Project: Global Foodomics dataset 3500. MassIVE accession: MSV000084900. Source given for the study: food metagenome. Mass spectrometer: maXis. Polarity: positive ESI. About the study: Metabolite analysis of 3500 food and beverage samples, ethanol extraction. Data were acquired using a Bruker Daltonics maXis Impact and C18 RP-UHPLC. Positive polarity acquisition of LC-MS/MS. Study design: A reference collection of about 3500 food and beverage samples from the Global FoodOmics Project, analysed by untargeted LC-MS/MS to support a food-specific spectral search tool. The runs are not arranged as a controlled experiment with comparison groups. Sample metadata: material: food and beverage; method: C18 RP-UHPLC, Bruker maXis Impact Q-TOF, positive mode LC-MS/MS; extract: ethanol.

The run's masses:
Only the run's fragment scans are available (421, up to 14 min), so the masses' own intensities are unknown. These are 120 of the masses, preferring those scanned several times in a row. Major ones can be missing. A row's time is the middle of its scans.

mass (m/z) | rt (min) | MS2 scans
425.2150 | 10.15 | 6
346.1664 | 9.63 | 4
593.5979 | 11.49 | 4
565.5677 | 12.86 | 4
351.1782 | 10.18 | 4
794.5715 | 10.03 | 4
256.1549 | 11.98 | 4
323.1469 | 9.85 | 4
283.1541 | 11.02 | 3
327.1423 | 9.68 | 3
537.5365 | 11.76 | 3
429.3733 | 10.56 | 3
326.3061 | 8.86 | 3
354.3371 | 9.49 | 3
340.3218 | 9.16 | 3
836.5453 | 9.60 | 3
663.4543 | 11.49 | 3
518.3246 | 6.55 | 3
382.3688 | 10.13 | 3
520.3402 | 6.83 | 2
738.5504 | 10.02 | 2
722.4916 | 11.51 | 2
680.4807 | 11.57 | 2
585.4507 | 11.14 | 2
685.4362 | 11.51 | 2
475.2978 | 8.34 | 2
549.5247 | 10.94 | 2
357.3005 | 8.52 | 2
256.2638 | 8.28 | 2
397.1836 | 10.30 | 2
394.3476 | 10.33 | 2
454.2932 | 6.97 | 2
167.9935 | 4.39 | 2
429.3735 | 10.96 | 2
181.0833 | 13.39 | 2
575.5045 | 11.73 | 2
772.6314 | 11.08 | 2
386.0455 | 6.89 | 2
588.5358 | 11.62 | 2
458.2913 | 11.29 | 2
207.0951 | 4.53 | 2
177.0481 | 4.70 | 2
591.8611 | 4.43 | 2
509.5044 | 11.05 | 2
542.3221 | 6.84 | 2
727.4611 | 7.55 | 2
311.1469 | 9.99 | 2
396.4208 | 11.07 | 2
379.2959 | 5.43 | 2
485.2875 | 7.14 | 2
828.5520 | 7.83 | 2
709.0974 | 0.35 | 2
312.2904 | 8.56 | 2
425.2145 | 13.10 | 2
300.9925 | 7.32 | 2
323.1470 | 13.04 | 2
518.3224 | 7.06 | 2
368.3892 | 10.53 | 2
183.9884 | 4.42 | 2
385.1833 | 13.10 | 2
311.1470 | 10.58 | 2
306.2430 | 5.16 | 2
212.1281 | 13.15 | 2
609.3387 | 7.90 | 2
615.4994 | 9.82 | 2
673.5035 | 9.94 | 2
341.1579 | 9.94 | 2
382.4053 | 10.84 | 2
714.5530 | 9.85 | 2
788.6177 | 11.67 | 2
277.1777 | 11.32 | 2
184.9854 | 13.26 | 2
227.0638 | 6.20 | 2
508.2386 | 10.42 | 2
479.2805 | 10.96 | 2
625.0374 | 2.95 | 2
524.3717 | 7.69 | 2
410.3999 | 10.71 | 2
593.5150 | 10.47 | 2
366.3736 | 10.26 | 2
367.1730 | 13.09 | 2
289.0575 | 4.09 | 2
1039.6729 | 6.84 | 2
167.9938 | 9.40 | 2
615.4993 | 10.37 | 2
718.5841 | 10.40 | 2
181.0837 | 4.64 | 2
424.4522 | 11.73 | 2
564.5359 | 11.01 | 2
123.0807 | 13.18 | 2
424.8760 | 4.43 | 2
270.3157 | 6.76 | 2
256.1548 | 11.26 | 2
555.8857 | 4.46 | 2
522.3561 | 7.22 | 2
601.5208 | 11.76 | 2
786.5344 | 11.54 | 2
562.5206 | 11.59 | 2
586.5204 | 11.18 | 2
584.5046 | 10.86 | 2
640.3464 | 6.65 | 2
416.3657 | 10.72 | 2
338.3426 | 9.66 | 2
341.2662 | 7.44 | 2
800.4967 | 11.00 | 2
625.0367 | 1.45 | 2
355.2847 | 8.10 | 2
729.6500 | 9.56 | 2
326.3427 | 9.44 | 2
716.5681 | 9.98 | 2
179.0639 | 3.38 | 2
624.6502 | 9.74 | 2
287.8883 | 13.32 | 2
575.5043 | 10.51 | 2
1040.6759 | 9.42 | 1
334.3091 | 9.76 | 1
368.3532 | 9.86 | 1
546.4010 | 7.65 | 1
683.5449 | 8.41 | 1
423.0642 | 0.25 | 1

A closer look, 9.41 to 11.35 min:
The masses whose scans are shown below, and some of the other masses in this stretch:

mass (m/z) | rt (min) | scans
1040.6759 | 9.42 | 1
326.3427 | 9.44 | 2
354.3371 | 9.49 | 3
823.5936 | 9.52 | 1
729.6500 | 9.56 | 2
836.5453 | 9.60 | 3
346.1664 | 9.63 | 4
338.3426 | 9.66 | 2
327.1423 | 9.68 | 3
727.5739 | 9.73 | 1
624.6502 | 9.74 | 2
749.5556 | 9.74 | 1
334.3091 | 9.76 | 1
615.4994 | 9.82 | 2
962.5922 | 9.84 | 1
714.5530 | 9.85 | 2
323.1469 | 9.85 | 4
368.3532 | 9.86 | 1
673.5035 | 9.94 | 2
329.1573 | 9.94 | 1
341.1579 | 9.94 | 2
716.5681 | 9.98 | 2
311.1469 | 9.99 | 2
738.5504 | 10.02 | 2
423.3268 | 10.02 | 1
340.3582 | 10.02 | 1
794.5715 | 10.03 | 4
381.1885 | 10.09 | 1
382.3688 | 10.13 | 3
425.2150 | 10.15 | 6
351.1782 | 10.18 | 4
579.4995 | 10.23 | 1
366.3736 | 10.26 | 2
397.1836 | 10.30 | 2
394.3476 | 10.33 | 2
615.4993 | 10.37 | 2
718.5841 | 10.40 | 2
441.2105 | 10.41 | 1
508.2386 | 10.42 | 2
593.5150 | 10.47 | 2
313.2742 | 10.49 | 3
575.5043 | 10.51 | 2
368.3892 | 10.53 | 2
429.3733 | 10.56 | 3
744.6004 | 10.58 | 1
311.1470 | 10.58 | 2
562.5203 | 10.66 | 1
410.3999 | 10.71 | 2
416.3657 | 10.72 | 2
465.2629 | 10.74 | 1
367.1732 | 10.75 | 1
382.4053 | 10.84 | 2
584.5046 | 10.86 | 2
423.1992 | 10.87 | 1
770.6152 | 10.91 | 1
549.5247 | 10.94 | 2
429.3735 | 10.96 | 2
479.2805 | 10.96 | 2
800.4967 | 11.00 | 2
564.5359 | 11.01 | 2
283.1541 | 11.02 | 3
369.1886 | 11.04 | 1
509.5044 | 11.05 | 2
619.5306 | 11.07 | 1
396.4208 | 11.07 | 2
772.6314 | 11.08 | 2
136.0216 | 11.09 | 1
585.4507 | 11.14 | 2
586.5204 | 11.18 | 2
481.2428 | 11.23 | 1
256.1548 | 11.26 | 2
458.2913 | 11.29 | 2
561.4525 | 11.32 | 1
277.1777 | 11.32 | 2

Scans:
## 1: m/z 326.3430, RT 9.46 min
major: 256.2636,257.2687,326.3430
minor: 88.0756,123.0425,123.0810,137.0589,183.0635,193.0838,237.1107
Ion C21H44NO+, likely [M+H]+ of C21H43NO; structure open. This scan alone may not settle the call.
Annotated peaks: 88.0756: C4H10NO+; 256.2636: C16H34NO+ (C5H10 lost); 326.3430: precursor
Chance of each structure for C21H43NO [M+H]+: amylamine-C16:0, CCCCCCCCCCCCCCCC(=O)NCCCCC, p=0.07; CCCCCCCCCCCCCCCC(=O)NCC(C)CC (in silico), p=0.03; none of these, p=0.90

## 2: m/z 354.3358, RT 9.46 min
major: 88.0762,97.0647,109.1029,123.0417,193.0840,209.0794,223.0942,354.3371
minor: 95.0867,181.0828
The ion is C22H44NO2+. This scan alone may not settle the call.

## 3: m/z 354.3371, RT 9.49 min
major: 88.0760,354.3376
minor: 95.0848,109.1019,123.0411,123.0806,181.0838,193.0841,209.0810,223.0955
The ion is C22H44NO2+.
Annotated peaks: 88.0760: C4H10NO+; 95.0848: C7H11+; 109.1019: C8H13+; 354.3376: precursor

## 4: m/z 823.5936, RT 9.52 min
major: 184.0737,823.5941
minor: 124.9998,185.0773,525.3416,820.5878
Likely the lipid PC 38:6 (C46H80NO8P, [M+NH4]+).
Annotated peaks: 184.0737: C5H15NO4P+; 823.5941: precursor

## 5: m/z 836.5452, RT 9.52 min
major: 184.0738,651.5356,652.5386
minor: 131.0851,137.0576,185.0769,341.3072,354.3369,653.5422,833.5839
[M+H]+ of PS 40:6, C46H78NO10P (rule-based lipid annotation). Sum composition; the individual chains are not resolved.
Annotated peaks: 354.3369: C22H44NO2+

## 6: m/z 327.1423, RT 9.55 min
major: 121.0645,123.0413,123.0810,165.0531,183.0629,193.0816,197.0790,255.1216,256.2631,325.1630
Ion formula probably C14H24NaO7+. The call may need more than this one scan.
Annotated peaks: 121.0645: C8H9O+; 165.0531: C7H10NaO3+; 183.0629: C7H12NaO4+; 197.0790: C8H14NaO4+

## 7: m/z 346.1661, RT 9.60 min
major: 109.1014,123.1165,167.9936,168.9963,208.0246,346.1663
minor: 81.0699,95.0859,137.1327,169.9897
Ion formula probably C19H24NO5+. The call may need more than this one scan.
Annotated peaks: 81.0699: C6H9+; 95.0859: C7H11+; 109.1014: C8H13+; 123.1165: C9H15+; 137.1327: C10H17+; 208.0246: C9H6NO5+; 346.1663: precursor

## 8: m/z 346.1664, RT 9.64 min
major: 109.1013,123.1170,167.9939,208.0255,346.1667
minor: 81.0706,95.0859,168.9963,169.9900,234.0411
Ion formula probably C19H24NO5+. The call may need more than this one scan.

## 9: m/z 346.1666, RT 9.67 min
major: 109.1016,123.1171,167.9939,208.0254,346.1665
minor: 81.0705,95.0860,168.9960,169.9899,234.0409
Ion formula probably C19H24NO5+. The call may need more than this one scan.

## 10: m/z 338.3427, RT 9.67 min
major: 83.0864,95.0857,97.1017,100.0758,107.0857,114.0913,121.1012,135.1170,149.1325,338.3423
Ion C22H44NO+, likely [M+H]+ of C22H43NO; structure open. Likely class: Fatty Acyls.
Annotated peaks: 83.0864: C6H11+; 95.0857: C7H11+; 97.1017: C7H13+; 100.0758: C5H10NO+; 107.0857: C8H11+; 114.0913: C6H12NO+; 121.1012: C9H13+; 135.1170: C10H15+; 149.1325: C11H17+; 338.3423: precursor

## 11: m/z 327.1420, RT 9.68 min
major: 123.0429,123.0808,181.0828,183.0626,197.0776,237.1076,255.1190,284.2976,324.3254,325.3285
Ion formula probably C14H24NaO7+. The call may need more than this one scan.

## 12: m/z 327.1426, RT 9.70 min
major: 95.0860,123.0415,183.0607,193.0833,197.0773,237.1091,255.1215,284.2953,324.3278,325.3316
Ion formula probably C14H24NaO7+.

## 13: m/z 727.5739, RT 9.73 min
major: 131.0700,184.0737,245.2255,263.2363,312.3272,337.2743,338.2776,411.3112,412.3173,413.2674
[M+H]+ of SM 36:3;O2, C41H79N2O6P (rule-based lipid annotation).
Annotated peaks: 131.0700: C6H11O3+; 184.0737: C5H15NO4P+; 245.2255: C18H29+; 263.2363: C18H31O+; 312.3272: C20H42NO+; 337.2743: C21H37O3+; 413.2674: C22H40NO4P+•

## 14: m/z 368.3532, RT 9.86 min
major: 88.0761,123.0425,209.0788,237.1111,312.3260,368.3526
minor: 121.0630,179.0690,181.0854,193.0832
Formula candidates: C23H46NO2+, score 0.55. The first would be C23H45NO2 as [M+H]+. Under C23H46NO2+: assigned ions: 312.3260 C20H42NO+, 88.0761 C4H10NO+.

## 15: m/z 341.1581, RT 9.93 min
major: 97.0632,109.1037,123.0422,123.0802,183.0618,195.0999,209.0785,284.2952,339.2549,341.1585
Ion formula probably C15H26NaO7+. This ion alone may not settle the call.

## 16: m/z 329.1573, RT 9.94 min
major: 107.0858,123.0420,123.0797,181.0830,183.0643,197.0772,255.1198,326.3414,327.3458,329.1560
Ion formula probably C14H26NaO7+. This ion alone may not settle the call. Some main peaks are unassigned, so the spectrum may be mixed.

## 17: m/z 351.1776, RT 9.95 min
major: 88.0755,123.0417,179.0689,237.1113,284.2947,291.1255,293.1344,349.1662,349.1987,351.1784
Ion formula probably C17H28NaO6+. This scan alone may not settle the call.

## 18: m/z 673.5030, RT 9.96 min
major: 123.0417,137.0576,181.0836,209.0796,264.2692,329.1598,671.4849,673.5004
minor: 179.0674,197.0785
Ion formula probably C39H70NaO7+. This scan alone may not settle the call.
Annotated peaks: 137.0576: C6H10NaO2+; 179.0674: C8H12NaO3+; 181.0836: C8H14NaO3+; 197.0785: C8H14NaO4+; 329.1598: C16H25O7+; 673.5004: precursor

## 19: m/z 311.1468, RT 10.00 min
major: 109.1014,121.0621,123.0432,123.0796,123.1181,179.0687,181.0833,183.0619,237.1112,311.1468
Ion formula probably C14H24NaO6+.
Annotated peaks: 109.1014: C8H13+; 121.0621: C6H10NaO+; 179.0687: C8H12NaO3+; 181.0833: C8H14NaO3+; 183.0619: C7H12NaO4+; 237.1112: C13H17O4+; 311.1468: precursor

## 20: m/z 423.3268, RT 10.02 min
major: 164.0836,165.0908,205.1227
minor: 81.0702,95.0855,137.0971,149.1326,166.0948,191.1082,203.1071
Ion formula probably C29H43O2+. Likely class: Prenol lipids.
Annotated peaks: 81.0702: C6H9+; 95.0855: C7H11+; 137.0971: C9H13O+; 149.1326: C11H17+; 164.0836: C10H12O2+•; 165.0908: C10H13O2+; 203.1071: C13H15O2+; 205.1227: C13H17O2+
Chance of each structure: Vatiquinone, CC(C)=CCCC(C)=CCCC(C)=CCCC(C)(O)CCC1=C(C)C(=O)C(C)=C(C)C1=O as [M+H-H2O]+, p=0.07; CC(C=CC1C(C)CCCC1(C)C)=CC=CC1(C)CCc2c(C)c(O)c(C)c(C)c2O1 as [M+H]+, p=0.06; CC(C)=CCCC(C)=CCCC(C)=CC=CC1(C)CCc2c(C)c(O)c(C)c(C)c2O1 as [M+H]+ (in silico), p=0.04; none of these, p=0.83

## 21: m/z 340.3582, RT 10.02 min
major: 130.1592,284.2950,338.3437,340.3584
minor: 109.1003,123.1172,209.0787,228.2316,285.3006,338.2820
Ion C22H46NO+, likely [M+H]+ of C22H45NO; structure open. Likely class: Fatty Acyls.
Annotated peaks: 109.1003: C8H13+; 123.1172: C9H15+; 130.1592: C8H20N+; 228.2316: C14H30NO+; 284.2950: C18H38NO+ (C4H8 lost); 340.3584: precursor
Chance of each structure for C22H45NO [M+H]+: N,N-dibutyltetradecanamide, CCCCCCCCCCCCCC(=O)N(CCCC)CCCC, p=0.18; none of these, p=0.82

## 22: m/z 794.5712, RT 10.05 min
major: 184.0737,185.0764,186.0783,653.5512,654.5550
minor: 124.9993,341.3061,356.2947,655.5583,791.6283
The ion is C45H81NO8P+. Likely class: Glycerophospholipids.
Annotated peaks: 184.0737: C5H15NO4P+; 653.5512: C43H73O4+

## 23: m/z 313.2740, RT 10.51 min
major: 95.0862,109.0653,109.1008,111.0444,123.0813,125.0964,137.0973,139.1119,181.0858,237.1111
The ion is C19H37O3+. This scan alone may not settle the call.

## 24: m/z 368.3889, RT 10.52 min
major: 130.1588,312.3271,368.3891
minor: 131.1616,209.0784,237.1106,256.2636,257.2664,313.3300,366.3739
Ion C24H50NO+, likely [M+H]+ of C24H49NO; structure open. Likely class: Fatty Acyls.
Annotated peaks: 130.1588: C8H20N+; 256.2636: C16H34NO+; 312.3271: C20H42NO+ (C4H8 lost); 368.3891: precursor
Chance of each structure for C24H49NO [M+H]+: N,N-dibutylhexadecanamide, CCCCCCCCCCCCCCCC(=O)N(CCCC)CCCC, p=0.29; CCCCCCCCCCCCCCCC(=O)N(CC(C)C)CC(C)C (in silico), p=0.10; none of these, p=0.61

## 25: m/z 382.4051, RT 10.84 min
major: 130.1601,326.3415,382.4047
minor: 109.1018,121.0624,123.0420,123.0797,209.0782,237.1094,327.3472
Ion formula probably C25H52NO+.

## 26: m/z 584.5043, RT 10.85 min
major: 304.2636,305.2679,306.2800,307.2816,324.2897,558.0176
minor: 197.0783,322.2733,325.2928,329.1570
Ion C38H66NO3+, likely [M+H]+ of C38H65NO3; structure open. This scan alone may not settle the call.
Annotated peaks: 304.2636: C20H34NO+; 306.2800: C20H36NO+; 322.2733: C20H36NO2+; 324.2897: C20H38NO2+

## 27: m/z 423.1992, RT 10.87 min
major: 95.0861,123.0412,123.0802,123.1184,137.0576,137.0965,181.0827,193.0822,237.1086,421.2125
Ion formula probably C20H32NaO8+. The call may need more than this one scan.
Annotated peaks: 95.0861: C7H11+; 137.0576: C6H10NaO2+; 137.0965: C9H13O+; 181.0827: C8H14NaO3+; 237.1086: C11H18NaO4+

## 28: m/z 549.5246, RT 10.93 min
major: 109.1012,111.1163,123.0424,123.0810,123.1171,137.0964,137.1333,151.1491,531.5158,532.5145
Formula only (level 4): ion C36H69O3+; adduct uncertain.
Annotated peaks: 109.1012: C8H13+; 111.1163: C8H15+; 123.1171: C9H15+; 137.0964: C9H13O+; 137.1333: C10H17+; 151.1491: C11H19+; 531.5158: C36H67O2+ (H2O lost)

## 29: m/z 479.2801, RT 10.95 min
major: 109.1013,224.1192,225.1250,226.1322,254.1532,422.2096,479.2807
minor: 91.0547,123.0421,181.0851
Fragments with one fitting formula: 109.1013 C8H13+, 91.0547 C7H7+. Possible markers: 91.0547 (benzyl or tropylium).

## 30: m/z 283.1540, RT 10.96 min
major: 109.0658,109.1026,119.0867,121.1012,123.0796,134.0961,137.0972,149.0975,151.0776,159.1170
The ion is C15H23O5+. This scan alone may not settle the call.

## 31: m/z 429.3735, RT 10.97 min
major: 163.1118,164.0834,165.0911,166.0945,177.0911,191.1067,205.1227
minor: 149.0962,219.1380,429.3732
Ion C29H49O2+, likely [M+H]+ of C29H48O2; structure open. Likely class: Prenol lipids.
Annotated peaks: 149.0962: C10H13O+; 163.1118: C11H15O+; 164.0834: C10H12O2+•; 165.0911: C10H13O2+; 177.0911: C11H13O2+; 191.1067: C12H15O2+; 205.1227: C13H17O2+; 219.1380: C14H19O2+; 429.3732: precursor

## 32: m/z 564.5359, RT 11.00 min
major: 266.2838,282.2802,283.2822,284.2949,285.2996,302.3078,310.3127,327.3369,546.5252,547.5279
Ion C36H70NO3+, likely [M+H]+ of C36H69NO3; structure open. Likely class: Sphingolipids.
Annotated peaks: 266.2838: C18H36N+; 282.2802: C18H36NO+; 284.2949: C18H38NO+; 546.5252: C36H68NO2+ (H2O lost)

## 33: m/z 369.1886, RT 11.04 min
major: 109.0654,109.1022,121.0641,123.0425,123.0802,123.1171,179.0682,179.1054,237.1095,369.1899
Ion formula probably C17H30NaO7+. This ion alone may not settle the call.
Annotated peaks: 109.0654: C7H9O+; 121.0641: C8H9O+; 123.1171: C9H15+; 179.0682: C8H12NaO3+; 237.1095: C11H18NaO4+; 369.1899: precursor

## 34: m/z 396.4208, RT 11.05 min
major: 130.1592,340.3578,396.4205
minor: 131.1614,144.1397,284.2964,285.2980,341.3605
Ion C26H54NO+, likely [M+H]+ of C26H53NO; structure open. Likely class: Fatty Acyls.
Annotated peaks: 130.1592: C8H20N+; 340.3578: C22H46NO+ (C4H8 lost); 396.4205: precursor
Chance of each structure for C26H53NO [M+H]+: N,N-dibutyloctadecanamide, CCCCCCCCCCCCCCCCCC(=O)N(CCCC)CCCC, p=0.24; N,N-bis(2-methylpropyl)octadecanamide, CCCCCCCCCCCCCCCCCC(=O)N(CC(C)C)CC(C)C, p=0.21; N,N-di(butan-2-yl)octadecanamide, CCCCCCCCCCCCCCCCCC(=O)N(C(C)CC)C(C)CC, p=0.04; none of these, p=0.51

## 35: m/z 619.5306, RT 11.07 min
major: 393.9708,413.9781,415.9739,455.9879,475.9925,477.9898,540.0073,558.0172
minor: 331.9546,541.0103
Ion formula probably C39H71O5+. Some main peaks are unassigned, so the spectrum may be mixed.

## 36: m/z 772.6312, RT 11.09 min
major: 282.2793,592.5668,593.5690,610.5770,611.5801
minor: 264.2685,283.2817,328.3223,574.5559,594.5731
Ion C44H86NO9+, likely [M+H]+ of C44H85NO9; structure open. Likely class: Sphingolipids.
Annotated peaks: 264.2685: C18H34N+; 282.2793: C18H36NO+; 328.3223: C20H42NO2+; 574.5559: C38H72NO2+; 592.5668: C38H74NO3+; 610.5770: C38H76NO4+

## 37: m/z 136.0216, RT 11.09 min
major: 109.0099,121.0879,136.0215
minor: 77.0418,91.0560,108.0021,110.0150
The ion is C7H6NS+. Likely class: Benzothiazoles.
Annotated peaks: 108.0021: C6H4S+•; 109.0099: C6H5S+ (HCN lost); 136.0215: precursor

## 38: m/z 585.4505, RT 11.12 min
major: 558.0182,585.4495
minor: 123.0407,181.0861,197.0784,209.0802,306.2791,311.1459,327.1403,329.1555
No annotation.

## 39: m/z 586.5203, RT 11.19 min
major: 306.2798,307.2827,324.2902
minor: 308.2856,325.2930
Ion C38H68NO3+, likely [M+H]+ of C38H67NO3; structure open. Likely class: Fatty Acyls.
Annotated peaks: 306.2798: C20H36NO+; 324.2902: C20H38NO2+
Chance of each structure for C38H67NO3 [M+H]+: CCCCCC=CCC=CCCCCCCCC(=O)NCCOC(=O)CCCCCCCC=CCC=CCCCCC (in silico), p=0.18; CCCCCC=CCC=CCCCCCCCC(=O)N(CCO)C(=O)CCCCCCCC=CCC=CCCCCC, p=0.04; none of these, p=0.78

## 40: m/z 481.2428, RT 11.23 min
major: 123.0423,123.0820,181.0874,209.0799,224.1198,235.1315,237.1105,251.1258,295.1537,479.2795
Unknown.

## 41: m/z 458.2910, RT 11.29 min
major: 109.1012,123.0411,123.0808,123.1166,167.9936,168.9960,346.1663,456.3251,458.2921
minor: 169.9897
Fragments with one fitting formula: 123.1166 C9H15+, 109.1012 C8H13+.

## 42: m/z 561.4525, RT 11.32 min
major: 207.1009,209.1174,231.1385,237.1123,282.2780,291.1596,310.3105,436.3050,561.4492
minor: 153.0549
Ion formula probably C35H61O5+.
Annotated peaks: 153.0549: C8H9O3+; 207.1009: C12H15O3+; 209.1174: C12H17O3+; 231.1385: C15H19O2+; 237.1123: C13H17O4+; 291.1596: C17H23O4+; 561.4492: precursor

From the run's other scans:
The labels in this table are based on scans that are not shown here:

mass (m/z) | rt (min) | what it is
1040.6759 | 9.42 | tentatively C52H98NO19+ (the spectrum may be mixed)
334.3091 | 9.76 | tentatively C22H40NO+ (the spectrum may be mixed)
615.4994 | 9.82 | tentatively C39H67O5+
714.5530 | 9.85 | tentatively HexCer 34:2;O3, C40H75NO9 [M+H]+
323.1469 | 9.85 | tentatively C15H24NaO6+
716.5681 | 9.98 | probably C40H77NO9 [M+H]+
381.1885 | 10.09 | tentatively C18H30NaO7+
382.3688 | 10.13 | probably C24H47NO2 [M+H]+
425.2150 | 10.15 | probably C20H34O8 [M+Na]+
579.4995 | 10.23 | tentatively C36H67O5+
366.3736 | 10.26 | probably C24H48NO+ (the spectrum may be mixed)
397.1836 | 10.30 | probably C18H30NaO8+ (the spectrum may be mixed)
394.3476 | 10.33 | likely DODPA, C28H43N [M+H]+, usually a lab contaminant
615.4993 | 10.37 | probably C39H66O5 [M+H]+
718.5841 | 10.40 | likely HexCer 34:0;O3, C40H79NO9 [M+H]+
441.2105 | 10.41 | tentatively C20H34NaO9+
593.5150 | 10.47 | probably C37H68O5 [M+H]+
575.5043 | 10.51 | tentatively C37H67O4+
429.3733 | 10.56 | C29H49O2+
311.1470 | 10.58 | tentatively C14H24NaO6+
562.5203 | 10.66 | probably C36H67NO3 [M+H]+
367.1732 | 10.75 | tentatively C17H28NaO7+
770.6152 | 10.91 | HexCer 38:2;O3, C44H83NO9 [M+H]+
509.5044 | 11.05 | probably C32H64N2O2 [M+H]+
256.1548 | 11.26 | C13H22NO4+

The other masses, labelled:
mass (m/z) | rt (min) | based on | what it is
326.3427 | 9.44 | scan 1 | probably C21H43NO [M+H]+
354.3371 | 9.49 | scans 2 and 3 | probably C22H44NO2+
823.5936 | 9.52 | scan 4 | likely PC 38:6, C46H80NO8P [M+NH4]+
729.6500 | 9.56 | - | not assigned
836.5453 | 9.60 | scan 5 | PS 40:6, C46H78NO10P [M+H]+
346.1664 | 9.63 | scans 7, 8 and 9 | tentatively C19H24NO5+
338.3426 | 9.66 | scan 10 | probably C22H43NO [M+H]+
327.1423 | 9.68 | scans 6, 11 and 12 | tentatively C14H24NaO7+
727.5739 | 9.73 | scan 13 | SM 36:3;O2, C41H79N2O6P [M+H]+
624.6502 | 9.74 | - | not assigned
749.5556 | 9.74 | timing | probably [M+Na]+ of the molecule that gives 727.5739 (SM 36:3;O2)
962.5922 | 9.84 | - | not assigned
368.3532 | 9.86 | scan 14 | not assigned
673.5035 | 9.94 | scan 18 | tentatively C39H70NaO7+
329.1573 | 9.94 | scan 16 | tentatively C14H26NaO7+ (the spectrum may be mixed)
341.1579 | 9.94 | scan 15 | tentatively C15H26NaO7+
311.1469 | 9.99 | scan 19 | tentatively C14H24NaO6+
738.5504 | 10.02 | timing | probably [M+Na]+ of the molecule that gives 716.5681 (C40H77NO9)
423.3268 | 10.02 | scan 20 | tentatively C29H43O2+
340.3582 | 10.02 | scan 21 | probably C22H45NO [M+H]+
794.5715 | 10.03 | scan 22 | C45H81NO8P+
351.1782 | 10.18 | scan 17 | tentatively C17H28NaO6+
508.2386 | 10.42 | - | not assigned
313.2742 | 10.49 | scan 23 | probably C19H37O3+
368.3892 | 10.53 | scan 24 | probably C24H49NO [M+H]+
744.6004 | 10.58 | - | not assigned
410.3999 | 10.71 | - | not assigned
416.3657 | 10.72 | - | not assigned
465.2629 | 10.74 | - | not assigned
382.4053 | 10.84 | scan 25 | tentatively C25H52NO+
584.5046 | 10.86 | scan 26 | probably C38H65NO3 [M+H]+
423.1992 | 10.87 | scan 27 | tentatively C20H32NaO8+
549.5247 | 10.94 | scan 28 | C36H69O3+
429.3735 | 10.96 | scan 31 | probably C29H48O2 [M+H]+
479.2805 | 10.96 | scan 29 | not assigned
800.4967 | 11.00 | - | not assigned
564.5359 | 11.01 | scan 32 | probably C36H69NO3 [M+H]+
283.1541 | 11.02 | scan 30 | probably C15H23O5+
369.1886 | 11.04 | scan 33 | tentatively C17H30NaO7+
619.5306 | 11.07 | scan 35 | tentatively C39H71O5+ (the spectrum may be mixed)
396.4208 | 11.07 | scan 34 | probably C26H53NO [M+H]+
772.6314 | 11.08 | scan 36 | probably C44H85NO9 [M+H]+
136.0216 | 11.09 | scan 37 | C7H6NS+
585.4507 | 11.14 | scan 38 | not assigned
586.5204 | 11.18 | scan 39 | probably C38H67NO3 [M+H]+
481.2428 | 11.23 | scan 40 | not assigned
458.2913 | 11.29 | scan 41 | not assigned
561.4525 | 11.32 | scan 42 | tentatively C35H61O5+
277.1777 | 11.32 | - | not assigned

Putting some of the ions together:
- At 9.73 min, 2 masses probably come from one molecule, SM 36:3;O2 (C41H79N2O6P): 727.5739 [M+H]+ and 749.5556 [M+Na]+.
- At 9.98 min, 2 masses probably come from one molecule, C40H77NO9: 716.5681 [M+H]+ and 738.5504 [M+Na]+.